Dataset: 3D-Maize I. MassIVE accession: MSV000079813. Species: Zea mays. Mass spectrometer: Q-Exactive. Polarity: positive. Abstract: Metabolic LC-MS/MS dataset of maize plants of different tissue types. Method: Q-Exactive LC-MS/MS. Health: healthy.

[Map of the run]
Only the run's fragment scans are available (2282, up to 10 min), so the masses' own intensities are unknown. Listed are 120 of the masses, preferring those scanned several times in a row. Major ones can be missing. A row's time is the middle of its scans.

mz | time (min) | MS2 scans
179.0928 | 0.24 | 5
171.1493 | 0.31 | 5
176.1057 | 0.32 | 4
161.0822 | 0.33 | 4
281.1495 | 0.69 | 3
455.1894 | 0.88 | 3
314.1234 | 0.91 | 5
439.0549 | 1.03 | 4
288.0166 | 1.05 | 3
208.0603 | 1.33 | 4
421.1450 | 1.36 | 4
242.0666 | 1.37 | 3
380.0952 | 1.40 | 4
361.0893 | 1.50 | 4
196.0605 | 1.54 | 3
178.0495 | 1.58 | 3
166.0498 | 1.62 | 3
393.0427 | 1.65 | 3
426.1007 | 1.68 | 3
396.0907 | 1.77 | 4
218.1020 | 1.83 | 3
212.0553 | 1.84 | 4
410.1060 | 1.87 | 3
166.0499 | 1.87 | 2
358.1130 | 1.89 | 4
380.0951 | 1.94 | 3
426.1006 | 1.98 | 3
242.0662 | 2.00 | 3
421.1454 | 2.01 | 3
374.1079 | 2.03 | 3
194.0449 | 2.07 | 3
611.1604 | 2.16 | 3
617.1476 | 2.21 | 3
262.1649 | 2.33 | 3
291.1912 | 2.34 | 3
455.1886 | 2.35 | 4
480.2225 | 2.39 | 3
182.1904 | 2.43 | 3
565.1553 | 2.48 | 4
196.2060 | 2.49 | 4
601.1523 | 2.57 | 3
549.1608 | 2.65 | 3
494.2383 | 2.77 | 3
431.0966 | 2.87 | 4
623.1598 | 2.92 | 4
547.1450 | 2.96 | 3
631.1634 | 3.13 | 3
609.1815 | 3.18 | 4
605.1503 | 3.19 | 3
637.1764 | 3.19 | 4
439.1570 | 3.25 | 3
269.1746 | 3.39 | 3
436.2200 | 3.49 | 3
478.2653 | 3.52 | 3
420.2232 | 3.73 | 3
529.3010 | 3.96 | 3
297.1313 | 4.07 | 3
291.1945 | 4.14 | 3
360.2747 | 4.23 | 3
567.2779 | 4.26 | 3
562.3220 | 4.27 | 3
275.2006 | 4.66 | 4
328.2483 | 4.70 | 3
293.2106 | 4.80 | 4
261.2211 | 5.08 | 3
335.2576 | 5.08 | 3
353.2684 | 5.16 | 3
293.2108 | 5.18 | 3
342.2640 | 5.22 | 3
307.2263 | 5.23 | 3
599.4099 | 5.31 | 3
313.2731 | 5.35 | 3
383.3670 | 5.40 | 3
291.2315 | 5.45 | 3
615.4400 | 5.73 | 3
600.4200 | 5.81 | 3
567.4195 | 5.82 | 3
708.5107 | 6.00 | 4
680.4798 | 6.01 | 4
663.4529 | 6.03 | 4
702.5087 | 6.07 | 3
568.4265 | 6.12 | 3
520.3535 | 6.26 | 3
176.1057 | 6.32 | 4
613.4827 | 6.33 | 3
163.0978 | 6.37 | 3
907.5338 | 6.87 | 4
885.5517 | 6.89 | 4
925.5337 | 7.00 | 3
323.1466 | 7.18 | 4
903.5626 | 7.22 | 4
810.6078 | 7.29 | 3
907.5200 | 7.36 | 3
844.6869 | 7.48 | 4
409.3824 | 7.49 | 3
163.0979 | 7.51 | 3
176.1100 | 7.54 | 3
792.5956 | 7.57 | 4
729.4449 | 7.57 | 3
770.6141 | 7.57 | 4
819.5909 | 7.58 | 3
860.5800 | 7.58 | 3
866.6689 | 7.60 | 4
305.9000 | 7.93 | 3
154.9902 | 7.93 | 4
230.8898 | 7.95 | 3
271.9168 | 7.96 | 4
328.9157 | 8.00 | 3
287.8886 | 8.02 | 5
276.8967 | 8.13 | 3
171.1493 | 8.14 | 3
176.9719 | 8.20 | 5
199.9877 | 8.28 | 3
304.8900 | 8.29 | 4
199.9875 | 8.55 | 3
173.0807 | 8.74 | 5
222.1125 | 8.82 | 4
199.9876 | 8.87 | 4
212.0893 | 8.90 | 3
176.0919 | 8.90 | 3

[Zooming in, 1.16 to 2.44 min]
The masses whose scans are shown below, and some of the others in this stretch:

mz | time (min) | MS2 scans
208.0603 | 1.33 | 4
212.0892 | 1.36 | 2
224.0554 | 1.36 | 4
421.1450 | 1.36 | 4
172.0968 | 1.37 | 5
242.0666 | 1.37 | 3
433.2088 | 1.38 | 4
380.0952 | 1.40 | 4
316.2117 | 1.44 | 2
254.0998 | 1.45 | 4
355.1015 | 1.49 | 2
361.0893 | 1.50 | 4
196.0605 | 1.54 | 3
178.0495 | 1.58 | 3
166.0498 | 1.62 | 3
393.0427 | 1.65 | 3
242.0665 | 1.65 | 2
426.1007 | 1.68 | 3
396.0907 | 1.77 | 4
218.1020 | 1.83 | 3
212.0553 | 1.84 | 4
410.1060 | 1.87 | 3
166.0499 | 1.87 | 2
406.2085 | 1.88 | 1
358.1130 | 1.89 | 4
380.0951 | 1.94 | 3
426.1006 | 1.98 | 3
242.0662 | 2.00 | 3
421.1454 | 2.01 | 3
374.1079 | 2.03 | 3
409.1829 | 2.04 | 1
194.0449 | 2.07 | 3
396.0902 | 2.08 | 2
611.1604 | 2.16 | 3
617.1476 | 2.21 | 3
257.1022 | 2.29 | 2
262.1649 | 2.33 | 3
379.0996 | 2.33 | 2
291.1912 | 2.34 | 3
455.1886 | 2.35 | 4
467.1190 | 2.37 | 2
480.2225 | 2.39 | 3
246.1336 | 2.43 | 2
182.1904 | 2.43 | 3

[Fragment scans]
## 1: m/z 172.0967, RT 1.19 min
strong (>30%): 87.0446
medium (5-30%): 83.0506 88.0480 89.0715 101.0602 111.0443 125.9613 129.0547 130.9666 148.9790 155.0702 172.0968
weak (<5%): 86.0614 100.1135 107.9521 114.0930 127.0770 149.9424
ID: Best ion formula, uncertain: C8H14NO3+. This scan alone may not settle the call. Estimated probability 0.78.
Peak assignments:
  87.0446 C4H7O2+
  101.0602 C5H9O2+
  111.0443 C6H7O2+
  129.0547 C6H9O3+
  155.0702 C8H11O3+
  172.0968 C8H14NO3+ (precursor)

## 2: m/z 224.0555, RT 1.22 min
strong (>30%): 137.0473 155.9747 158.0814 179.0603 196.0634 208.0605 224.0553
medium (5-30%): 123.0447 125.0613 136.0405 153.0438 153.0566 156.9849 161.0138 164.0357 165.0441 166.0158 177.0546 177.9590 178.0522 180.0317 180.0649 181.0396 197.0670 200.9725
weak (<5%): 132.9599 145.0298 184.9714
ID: Composition C10H10NO5+; not identified further. This scan alone may not settle the call.

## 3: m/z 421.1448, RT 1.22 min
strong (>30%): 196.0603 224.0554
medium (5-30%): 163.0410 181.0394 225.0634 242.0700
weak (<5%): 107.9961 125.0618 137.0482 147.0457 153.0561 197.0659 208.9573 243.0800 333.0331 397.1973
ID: [M+NH4]+ of C16H21NO11; probably COc1ccc2c(c1OC)OC(OC1OC(CO)C(O)C(O)C1O)C(=O)N2O or a near isomer. Estimated probability 0.71.
Peak assignments:
  196.0603 C9H10NO4+
  224.0554 C10H10NO5+
  225.0634 C10H11NO5+•
  242.0700 C13H10N2O3+•

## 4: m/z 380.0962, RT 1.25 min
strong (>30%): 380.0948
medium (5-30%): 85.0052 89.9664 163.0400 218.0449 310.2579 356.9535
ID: [M+Na]+ of C15H19NO9; a weak lead is HMBOA + O-Hex, COc1ccc2c(c1)OC(OC1OC(CO)C(O)C(O)C1O)C(=O)N2 or something close to it. This scan alone may not settle the call. Estimated probability 0.65.
Peak assignments:
  163.0400 C9H7O3+
  218.0449 C11H8NO4+
  380.0948 C15H19NNaO9+ (precursor)

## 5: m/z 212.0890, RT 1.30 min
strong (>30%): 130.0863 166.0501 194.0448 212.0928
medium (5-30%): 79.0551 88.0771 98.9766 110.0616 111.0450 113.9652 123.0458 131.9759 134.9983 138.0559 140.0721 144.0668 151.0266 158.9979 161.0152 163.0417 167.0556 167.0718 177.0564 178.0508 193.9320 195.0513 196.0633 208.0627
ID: Ion C8H15NNaO4+, likely [M+Na]+ of C8H15NO4; structure open. Some main peaks are unassigned, so the spectrum may be mixed.

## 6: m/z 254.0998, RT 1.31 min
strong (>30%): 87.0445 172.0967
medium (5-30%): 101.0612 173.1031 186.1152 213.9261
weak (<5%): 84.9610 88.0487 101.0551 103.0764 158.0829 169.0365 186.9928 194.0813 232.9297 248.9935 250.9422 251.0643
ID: Ion C10H17NNaO5+, likely [M+Na]+ of C10H17NO5; structure open. Estimated probability 0.75.
Possible structures for C10H17NO5 [M+Na]+ (probability):
  2-[acetyl(2-acetyloxyethyl)amino]ethyl acetate, CC(=O)OCCN(CCOC(C)=O)C(C)=O (0.45)
  none of these (0.55)
Peak assignments:
  87.0445 C4H7O2+
  172.0967 C8H14NO3+

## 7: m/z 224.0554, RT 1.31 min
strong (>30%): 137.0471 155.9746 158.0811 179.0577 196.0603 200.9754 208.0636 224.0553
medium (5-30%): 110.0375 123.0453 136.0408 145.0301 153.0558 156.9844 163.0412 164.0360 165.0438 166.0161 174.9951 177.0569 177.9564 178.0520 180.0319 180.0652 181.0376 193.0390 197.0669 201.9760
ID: Composition C10H10NO5+; not identified further. This scan alone may not settle the call.

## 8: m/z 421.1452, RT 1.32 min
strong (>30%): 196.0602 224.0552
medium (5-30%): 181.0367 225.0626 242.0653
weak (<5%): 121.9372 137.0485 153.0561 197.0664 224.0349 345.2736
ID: [M+NH4]+ of C16H21NO11; probably COc1ccc2c(c1OC)OC(OC1OC(CO)C(O)C(O)C1O)C(=O)N2O or a near isomer. Estimated probability 0.72.
Peak assignments:
  181.0367 C8H7NO4+•
  196.0602 C9H10NO4+
  224.0552 C10H10NO5+
  225.0626 C10H11NO5+•

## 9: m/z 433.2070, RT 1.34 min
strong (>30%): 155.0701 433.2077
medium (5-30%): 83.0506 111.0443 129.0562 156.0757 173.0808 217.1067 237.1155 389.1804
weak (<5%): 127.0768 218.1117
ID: Tentatively 1,4,7,14,17,20-hexaoxacyclohexacosane-8,13,21,26-tetrone, O=C1CCCCC(=O)OCCOCCOC(=O)CCCCC(=O)OCCOCCO1 (C20H32O10, [M+H]+). Estimated probability 0.67. Likely class: Carboxylic acids and derivatives.
Possible structures for C20H32O10 [M+H]+ (probability):
  1,4,7,14,17,20-hexaoxacyclohexacosane-8,13,21,26-tetrone, O=C1CCCCC(=O)OCCOCCOC(=O)CCCCC(=O)OCCOCCO1 (0.67)
  none of these (0.33)
Peak assignments:
  111.0443 C6H7O2+
  155.0701 C8H11O3+
  173.0808 C8H13O4+
  217.1067 C10H17O5+
  389.1804 C18H29O9+
  433.2077 C20H33O10+ (precursor)

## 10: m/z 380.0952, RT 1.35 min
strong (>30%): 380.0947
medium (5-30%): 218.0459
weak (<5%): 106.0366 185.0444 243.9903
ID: Ion C15H19NNaO9+, likely [M+Na]+ of C15H19NO9; structure open. This scan alone may not settle the call. Estimated probability 0.89.
Possible structures for C15H19NO9 [M+Na]+ (probability):
  HMBOA + O-Hex, COc1ccc2c(c1)OC(OC1OC(CO)C(O)C(O)C1O)C(=O)N2 (0.09)
  cyclo-dopa 5-O-glucoside, O=C(O)C1Cc2cc(OC3OC(CO)C(O)C(O)C3O)c(O)cc2N1 (0.03)
  O=C(C=Cc1ccc(O)c(O)c1)NOC1OC(CO)C(O)C(O)C1O (in silico) (0.03)
  none of these (0.85)
Peak assignments:
  185.0444 C8H9O5+
  218.0459 C11H8NO4+
  380.0947 C15H19NNaO9+ (precursor)

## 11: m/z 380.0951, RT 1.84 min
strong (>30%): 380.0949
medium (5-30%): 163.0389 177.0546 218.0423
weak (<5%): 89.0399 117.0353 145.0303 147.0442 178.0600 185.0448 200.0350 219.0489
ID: Ion C15H19NNaO9+, likely [M+Na]+ of C15H19NO9; structure open. Estimated probability 0.95.
Possible structures for C15H19NO9 [M+Na]+ (probability):
  HMBOA + O-Hex, COc1ccc2c(c1)OC(OC1OC(CO)C(O)C(O)C1O)C(=O)N2 (0.10)
  cyclo-dopa 5-O-glucoside, O=C(O)C1Cc2cc(OC3OC(CO)C(O)C(O)C3O)c(O)cc2N1 (0.04)
  O=C(C=Cc1ccc(O)c(O)c1)NOC1OC(CO)C(O)C(O)C1O (in silico) (0.03)
  none of these (0.83)
Peak assignments:
  147.0442 C9H7O2+
  163.0389 C9H7O3+
  177.0546 C10H9O3+
  185.0448 C8H9O5+
  200.0350 C11H6NO3+
  218.0423 C9H9NNaO4+
  219.0489 C6H12NaO7+
  380.0949 C15H19NNaO9+ (precursor)

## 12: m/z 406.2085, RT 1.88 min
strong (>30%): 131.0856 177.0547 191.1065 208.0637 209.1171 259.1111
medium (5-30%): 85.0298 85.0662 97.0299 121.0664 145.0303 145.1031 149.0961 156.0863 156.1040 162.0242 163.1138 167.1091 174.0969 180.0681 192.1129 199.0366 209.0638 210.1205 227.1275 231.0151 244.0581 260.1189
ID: Ion C18H32NO9+, likely [M+NH4]+ of C18H28O9; structure open. This scan alone may not settle the call. Estimated probability 0.78.
Peak assignments:
  131.0856 C10H11+
  149.0961 C10H13O+
  177.0547 C10H9O3+
  191.1065 C12H15O2+
  209.1171 C12H17O3+
  227.1275 C12H19O4+
  244.0581 C10H12O7+•

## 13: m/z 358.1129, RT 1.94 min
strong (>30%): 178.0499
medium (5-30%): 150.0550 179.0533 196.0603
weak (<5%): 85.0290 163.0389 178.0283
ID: Comes out with scan 11, and the two masses fit one molecule, C15H19NO9, as [M+Na]+ there and [M+H]+ here. [M+H]+ of C15H19NO9; probably HMBOA + O-Hex, COc1ccc2c(c1)OC(OC1OC(CO)C(O)C(O)C1O)C(=O)N2 or a near isomer. Estimated probability 0.75.
Peak assignments:
  150.0550 C8H8NO2+
  178.0499 C9H8NO3+
  196.0603 C9H10NO4+

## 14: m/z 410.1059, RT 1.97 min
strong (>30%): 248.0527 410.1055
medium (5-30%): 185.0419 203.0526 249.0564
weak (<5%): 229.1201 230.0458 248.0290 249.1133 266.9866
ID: Composition C16H21NNaO10+; not identified further. May be an in-source fragment. Estimated probability 0.98.
Peak assignments:
  185.0419 C6H10NaO5+
  203.0526 C6H12NaO6+
  229.1201 C13H18NaO2+
  248.0527 C10H11NNaO5+
  410.1055 C16H21NNaO10+ (precursor)

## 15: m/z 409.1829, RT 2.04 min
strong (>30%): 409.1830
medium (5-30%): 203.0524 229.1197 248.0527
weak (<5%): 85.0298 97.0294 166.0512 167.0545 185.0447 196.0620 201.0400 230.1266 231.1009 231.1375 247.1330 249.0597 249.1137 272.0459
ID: Ion C19H30NaO8+, likely [M+Na]+ of C19H30O8; structure open. Estimated probability 0.96.
Peak assignments:
  185.0447 C8H9O5+
  201.0400 C8H9O6+
  203.0524 C6H12NaO6+
  229.1197 C13H18NaO2+
  231.1375 C15H19O2+
  247.1330 C15H19O3+
  248.0527 C9H12O8+•
  249.0597 C7H14NaO8+
  249.1137 C14H17O4+
  409.1830 C19H30NaO8+ (precursor)

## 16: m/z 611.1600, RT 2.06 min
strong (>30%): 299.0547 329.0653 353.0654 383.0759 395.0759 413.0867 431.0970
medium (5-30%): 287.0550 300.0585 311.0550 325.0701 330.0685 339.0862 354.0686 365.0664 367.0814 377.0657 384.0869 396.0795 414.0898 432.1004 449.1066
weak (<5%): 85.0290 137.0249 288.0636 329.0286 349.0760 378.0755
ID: Composition C27H31O16+; not identified further. Estimated probability 1.00. Likely class: Flavonoids.
Peak assignments:
  85.0290 C4H5O2+
  287.0550 C15H11O6+
  299.0547 C16H11O6+
  311.0550 C17H11O6+
  325.0701 C18H13O6+
  329.0653 C17H13O7+
  339.0862 C19H15O6+
  353.0654 C19H13O7+
  367.0814 C20H15O7+
  383.0759 C20H15O8+
  413.0867 C21H17O9+
  431.0970 C21H19O10+

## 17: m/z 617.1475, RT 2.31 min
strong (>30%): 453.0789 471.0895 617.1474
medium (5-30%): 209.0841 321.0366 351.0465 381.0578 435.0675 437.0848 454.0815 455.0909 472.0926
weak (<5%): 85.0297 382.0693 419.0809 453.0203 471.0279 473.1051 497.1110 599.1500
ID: 2''-O-rhamnosylisoorietin, CC1OC(OC2C(c3c(O)cc4oc(-c5ccc(O)c(O)c5)cc(=O)c4c3O)OC(CO)C(O)C2O)C(O)C(O)C1O or a close isomer (C27H30O15, [M+Na]+). Estimated probability 0.91.
Peak assignments:
  321.0366 C16H10NaO6+
  381.0578 C18H14NaO8+
  437.0848 C21H18NaO9+
  453.0789 C21H18NaO10+
  471.0895 C21H20NaO11+
  617.1474 C27H30NaO15+ (precursor)

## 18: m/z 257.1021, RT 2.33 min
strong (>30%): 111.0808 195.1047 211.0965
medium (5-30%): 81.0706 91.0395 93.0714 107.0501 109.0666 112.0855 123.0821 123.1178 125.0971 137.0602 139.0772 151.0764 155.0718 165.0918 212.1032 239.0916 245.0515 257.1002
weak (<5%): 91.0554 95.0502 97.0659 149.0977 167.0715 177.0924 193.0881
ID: Composition C12H17O6+; not identified further. Estimated probability 0.96.
Peak assignments:
  81.0706 C6H9+
  91.0395 C3H7O3+
  107.0501 C7H7O+
  111.0808 C7H11O+
  123.1178 C9H15+
  125.0971 C8H13O+
  137.0602 C8H9O2+
  151.0764 C9H11O2+
  165.0918 C10H13O2+
  211.0965 C11H15O4+
  239.0916 C12H15O5+
  257.1002 C12H17O6+ (precursor)

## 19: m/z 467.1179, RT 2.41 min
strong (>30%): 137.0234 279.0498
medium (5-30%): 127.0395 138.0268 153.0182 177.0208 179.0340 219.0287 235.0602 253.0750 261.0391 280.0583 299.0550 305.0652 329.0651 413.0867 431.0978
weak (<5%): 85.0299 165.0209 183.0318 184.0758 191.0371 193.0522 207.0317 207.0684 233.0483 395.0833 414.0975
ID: Ion C21H23O12+, likely [M+H]+ of C21H22O12; structure open. Estimated probability 0.99.
Peak assignments:
  127.0395 C6H7O3+
  137.0234 C7H5O3+
  153.0182 C7H5O4+
  179.0340 C9H7O4+
  219.0287 C11H7O5+
  235.0602 C12H11O5+
  261.0391 C13H9O6+
  279.0498 C13H11O7+
  299.0550 C16H11O6+
  305.0652 C15H13O7+
  329.0651 C17H13O7+
  413.0867 C21H17O9+
  431.0978 C21H19O10+

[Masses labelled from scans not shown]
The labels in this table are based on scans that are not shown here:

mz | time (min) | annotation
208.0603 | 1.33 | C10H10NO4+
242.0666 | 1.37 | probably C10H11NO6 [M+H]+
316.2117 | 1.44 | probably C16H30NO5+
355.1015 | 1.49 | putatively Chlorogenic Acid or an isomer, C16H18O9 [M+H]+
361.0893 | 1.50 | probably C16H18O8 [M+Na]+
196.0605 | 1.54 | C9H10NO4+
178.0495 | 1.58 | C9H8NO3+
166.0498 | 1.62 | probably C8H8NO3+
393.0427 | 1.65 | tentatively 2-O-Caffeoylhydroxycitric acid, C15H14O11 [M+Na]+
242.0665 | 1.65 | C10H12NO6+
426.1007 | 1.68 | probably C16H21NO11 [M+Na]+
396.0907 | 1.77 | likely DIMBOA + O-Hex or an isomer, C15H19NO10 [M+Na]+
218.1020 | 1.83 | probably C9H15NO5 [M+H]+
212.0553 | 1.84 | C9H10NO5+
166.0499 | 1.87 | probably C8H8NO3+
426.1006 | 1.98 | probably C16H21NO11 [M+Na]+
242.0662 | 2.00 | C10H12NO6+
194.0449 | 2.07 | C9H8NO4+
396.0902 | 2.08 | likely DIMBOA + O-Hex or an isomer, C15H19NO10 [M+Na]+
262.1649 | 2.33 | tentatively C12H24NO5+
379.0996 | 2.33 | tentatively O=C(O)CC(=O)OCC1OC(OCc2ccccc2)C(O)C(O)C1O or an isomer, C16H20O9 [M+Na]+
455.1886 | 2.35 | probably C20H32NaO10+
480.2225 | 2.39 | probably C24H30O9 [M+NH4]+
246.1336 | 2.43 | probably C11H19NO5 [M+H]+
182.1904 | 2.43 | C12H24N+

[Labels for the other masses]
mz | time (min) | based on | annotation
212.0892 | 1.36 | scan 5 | probably C8H15NO4 [M+Na]+ (the spectrum may be mixed)
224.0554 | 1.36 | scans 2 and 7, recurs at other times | probably C10H10NO5+ (perhaps background, or a peak's tail)
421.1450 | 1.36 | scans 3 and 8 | likely COc1ccc2c(c1OC)OC(OC1OC(CO)C(O)C(O)C1O)C(=O)N2O or an isomer, C16H21NO11 [M+NH4]+
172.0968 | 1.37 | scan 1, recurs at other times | tentatively C8H14NO3+ (perhaps background, or a peak's tail)
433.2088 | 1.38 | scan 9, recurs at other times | tentatively 1,4,7,14,17,20-hexaoxacyclohexacosane-8,13,21,26-tetrone, C20H32O10 [M+H]+, usually a lab contaminant (perhaps background, or a peak's tail)
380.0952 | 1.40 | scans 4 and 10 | tentatively HMBOA + O-Hex or an isomer, C15H19NO9 [M+Na]+
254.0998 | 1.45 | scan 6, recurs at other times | probably C10H17NO5 [M+Na]+ (perhaps background, or a peak's tail)
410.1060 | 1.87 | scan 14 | C16H21NNaO10+
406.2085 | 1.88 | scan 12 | probably C18H28O9 [M+NH4]+
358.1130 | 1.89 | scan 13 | likely HMBOA + O-Hex or an isomer, C15H19NO9 [M+H]+
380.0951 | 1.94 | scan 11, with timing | probably [M+Na]+ of the molecule that gives 358.1130 (likely HMBOA + O-Hex or an isomer)
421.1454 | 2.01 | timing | probably [M+NH4]+ of the molecule that gives 426.1006 (C16H21NO11)
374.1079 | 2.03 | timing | probably [M+H]+ of the molecule that gives 396.0902 (likely DIMBOA + O-Hex or an isomer)
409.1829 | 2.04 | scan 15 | probably C19H30O8 [M+Na]+
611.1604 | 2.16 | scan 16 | C27H31O16+
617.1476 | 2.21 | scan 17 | 2''-O-rhamnosylisoorietin or an isomer, C27H30O15 [M+Na]+
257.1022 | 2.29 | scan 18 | C12H17O6+
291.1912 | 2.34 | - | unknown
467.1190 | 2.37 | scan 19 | probably C21H22O12 [M+H]+

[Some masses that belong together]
- At 1.89 min, 2 masses probably come from one molecule, likely HMBOA + O-Hex or an isomer (C15H19NO9): 358.1130 [M+H]+ and 380.0951 [M+Na]+.
- At 1.98 min, 2 masses probably come from one molecule, C16H21NO11: 426.1006 [M+Na]+ and 421.1454 [M+NH4]+.
- At 2.08 min, 2 masses probably come from one molecule, likely DIMBOA + O-Hex or an isomer (C15H19NO10): 396.0902 [M+Na]+ and 374.1079 [M+H]+.